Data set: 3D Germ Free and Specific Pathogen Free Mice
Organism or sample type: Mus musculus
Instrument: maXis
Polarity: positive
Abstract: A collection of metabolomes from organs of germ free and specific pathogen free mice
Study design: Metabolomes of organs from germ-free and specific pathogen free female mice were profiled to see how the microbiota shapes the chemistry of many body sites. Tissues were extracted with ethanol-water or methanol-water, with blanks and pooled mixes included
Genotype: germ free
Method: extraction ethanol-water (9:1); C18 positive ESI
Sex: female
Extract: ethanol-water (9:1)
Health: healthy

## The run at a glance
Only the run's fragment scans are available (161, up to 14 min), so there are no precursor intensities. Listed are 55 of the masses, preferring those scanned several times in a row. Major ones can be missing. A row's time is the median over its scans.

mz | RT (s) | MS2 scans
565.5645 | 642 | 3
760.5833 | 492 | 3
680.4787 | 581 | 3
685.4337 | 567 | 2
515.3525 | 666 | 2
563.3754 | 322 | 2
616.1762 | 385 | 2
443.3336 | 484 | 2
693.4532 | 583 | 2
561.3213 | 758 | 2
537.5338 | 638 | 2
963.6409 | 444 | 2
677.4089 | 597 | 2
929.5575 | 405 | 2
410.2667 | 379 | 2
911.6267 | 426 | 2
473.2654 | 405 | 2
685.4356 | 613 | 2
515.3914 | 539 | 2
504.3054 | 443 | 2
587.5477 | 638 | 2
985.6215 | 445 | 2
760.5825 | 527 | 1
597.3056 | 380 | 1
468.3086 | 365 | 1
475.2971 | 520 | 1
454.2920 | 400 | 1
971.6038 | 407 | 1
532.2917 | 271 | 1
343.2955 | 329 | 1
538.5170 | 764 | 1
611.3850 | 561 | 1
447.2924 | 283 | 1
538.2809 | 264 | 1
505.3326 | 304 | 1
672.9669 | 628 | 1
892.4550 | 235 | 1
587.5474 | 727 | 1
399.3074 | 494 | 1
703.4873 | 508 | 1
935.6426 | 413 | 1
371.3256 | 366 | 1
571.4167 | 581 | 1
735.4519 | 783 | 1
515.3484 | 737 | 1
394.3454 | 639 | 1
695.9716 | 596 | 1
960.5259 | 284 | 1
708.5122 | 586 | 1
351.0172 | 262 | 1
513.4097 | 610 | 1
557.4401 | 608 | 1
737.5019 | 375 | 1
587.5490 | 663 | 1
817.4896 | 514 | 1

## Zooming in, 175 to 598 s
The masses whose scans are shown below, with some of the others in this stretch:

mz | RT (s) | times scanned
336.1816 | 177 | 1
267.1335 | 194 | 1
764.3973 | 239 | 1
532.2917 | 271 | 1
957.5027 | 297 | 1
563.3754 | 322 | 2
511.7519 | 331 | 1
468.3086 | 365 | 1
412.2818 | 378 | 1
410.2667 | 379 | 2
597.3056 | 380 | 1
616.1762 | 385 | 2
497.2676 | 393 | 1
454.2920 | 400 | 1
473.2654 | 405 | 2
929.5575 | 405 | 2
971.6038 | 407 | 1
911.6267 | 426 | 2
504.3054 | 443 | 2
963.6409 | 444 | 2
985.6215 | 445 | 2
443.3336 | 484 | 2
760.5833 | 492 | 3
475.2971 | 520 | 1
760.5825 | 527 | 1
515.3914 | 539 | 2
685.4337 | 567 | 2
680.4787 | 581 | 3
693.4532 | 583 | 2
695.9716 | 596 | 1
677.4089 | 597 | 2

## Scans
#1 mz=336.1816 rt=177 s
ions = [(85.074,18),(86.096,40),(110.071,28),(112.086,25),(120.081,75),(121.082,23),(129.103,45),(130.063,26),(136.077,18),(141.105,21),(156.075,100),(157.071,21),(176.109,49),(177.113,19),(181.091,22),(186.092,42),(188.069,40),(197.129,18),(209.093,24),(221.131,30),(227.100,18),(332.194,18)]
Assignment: By mass alone: 129.103 C6H13N2O+, 120.081 C8H10N+, 112.086 C5H10N3+, 86.096 C5H12N+. Often a marker: 120.081 (phenylalanine immonium), 86.096 (leucine or isoleucine immonium); isomers are possible.

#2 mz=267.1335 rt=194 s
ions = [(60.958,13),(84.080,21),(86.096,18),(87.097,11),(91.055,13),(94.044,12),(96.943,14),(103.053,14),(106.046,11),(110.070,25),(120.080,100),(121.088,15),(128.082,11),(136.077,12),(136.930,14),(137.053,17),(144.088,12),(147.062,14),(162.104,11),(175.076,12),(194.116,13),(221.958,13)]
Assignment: Ion formula probably C13H19N2O4+.

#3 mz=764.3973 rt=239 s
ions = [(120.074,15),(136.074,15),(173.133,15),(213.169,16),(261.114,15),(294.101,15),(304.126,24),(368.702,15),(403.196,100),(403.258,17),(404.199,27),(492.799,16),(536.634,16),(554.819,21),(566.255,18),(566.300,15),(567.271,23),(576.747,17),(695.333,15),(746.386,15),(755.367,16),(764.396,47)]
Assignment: Ion formula probably C39H54N7O9+. A better scan would help confirm this.
Candidates for C39H53N7O9 [M+H]+, with the chance of each:
  CC(C)C(N)C(=O)NC(C(=O)NC(Cc1ccc(O)cc1)C(=O)N1CCCC1C(=O)NC(Cc1c[nH]c2ccccc12)C(=O)NC(C(=O)O)C(C)O)C(C)C: 0.28
  not listed: 0.72
Annotated peaks:
  173.133: C13H17+
  304.126: C10H18N5O6+
  566.255: C24H36N7O9+
  695.333: C39H45N5O7+•
  746.386: C39H52N7O8+ (loss of H2O)
  764.396: precursor

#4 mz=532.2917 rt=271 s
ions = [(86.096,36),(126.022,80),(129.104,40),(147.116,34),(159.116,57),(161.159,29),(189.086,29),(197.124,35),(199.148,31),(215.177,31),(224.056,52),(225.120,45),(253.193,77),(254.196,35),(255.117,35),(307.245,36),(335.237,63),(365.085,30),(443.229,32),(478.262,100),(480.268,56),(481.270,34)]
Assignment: Ion formula probably C26H46NO8S+. Likely class: Steroids and steroid derivatives.
Candidates for C26H45NO8S [M+H]+, with the chance of each:
  CC(CCC(=O)NCCS(=O)(=O)O)C1CCC2(O)C3C(O)CC4CC(O)CC(O)C4(C)C3CCC12C: 0.09
  CC(CC(O)C(=O)NCCS(=O)(=O)O)C1CC(O)C2C3C(O)CC4CC(O)CCC4(C)C3CCC12C: 0.05
  CC(CCC(=O)NCCS(=O)(=O)O)C1CCC2C3C(O)CC4C(O)C(O)CCC4(C)C3CC(O)C12C: 0.04
  not listed: 0.82
Annotated peaks:
  86.096: C5H12N+
  126.022: C2H8NO3S+
  199.148: C15H19+
  224.056: C10H10NO5+
  255.117: C20H15+
  307.245: C20H35S+
  335.237: C24H31O+
  478.262: C26H40NO5S+ (loss of 3 H2O)

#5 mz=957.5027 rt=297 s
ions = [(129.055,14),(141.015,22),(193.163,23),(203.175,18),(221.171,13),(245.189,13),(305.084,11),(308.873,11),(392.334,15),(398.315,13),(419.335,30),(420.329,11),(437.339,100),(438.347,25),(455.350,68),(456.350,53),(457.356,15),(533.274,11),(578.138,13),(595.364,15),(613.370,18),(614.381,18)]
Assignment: The ion is C48H77O19+. A better scan would help confirm this.

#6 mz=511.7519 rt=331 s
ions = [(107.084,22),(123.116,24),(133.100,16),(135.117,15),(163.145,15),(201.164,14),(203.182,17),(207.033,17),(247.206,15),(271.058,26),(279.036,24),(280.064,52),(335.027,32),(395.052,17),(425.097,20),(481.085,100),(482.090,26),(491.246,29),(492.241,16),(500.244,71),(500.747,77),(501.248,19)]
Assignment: By mass alone: 135.117 C10H15+, 123.116 C9H15+.

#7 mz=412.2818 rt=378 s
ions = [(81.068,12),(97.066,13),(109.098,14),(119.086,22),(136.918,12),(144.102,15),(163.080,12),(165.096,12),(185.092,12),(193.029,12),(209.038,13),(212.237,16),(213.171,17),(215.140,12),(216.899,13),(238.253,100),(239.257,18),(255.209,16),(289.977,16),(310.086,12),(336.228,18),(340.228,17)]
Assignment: By mass alone: 119.086 C9H11+.

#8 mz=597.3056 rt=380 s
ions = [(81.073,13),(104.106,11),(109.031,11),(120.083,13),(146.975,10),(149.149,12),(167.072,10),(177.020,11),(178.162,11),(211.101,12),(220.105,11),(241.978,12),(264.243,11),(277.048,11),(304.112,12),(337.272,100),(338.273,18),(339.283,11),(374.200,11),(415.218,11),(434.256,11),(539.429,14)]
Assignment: Ion formula probably C27H50O12P+. A better scan would help confirm this.

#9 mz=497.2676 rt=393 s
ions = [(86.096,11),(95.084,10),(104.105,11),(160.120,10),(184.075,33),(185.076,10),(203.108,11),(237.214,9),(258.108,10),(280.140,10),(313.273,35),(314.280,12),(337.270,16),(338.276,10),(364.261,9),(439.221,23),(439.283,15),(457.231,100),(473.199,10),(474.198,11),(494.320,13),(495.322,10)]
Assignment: By mass alone: 86.096 C5H12N+.

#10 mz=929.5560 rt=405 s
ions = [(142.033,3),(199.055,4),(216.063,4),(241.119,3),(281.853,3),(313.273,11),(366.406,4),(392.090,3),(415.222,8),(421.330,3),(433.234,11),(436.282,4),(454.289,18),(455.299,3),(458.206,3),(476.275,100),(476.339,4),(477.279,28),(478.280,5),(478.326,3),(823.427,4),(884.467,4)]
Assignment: Ion formula probably C42H88N2NaO14P2+.

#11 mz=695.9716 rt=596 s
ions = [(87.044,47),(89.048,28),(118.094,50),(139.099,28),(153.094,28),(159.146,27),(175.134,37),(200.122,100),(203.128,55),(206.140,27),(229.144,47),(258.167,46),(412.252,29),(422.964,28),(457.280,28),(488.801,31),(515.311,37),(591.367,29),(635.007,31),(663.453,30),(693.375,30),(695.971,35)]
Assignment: By mass alone: 87.044 C4H7O2+.

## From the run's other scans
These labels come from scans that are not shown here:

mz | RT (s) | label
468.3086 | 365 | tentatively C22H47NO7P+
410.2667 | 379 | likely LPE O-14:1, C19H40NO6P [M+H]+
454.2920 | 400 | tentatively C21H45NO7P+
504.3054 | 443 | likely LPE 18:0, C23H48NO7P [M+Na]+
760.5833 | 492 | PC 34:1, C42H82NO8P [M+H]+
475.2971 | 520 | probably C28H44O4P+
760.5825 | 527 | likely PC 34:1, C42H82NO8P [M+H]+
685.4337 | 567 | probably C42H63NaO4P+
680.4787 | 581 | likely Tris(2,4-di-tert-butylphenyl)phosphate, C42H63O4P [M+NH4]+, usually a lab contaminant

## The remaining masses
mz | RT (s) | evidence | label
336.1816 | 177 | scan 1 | unassigned
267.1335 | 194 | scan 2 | tentatively C13H19N2O4+
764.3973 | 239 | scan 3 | tentatively C39H54N7O9+
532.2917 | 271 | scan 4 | tentatively C26H46NO8S+
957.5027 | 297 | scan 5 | probably C48H77O19+
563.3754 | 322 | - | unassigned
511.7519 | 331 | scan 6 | unassigned
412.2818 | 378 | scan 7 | unassigned
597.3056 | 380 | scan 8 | tentatively C27H50O12P+
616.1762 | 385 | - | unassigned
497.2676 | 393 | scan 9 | unassigned
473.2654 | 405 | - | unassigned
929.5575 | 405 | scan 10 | tentatively C42H88N2NaO14P2+
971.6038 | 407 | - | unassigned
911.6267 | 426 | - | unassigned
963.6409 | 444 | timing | probably [2M+H]+ of the molecule that gives 504.3054 (likely LPE 18:0)
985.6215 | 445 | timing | probably [2M+Na]+ of the molecule that gives 504.3054 (likely LPE 18:0)
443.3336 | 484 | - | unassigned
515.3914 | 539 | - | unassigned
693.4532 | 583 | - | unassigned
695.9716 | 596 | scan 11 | unassigned
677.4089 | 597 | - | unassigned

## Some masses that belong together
- At 443 s, 3 masses probably come from one molecule, likely LPE 18:0 (C23H48NO7P): 504.3054 [M+Na]+, 963.6409 [2M+H]+ and 985.6215 [2M+Na]+.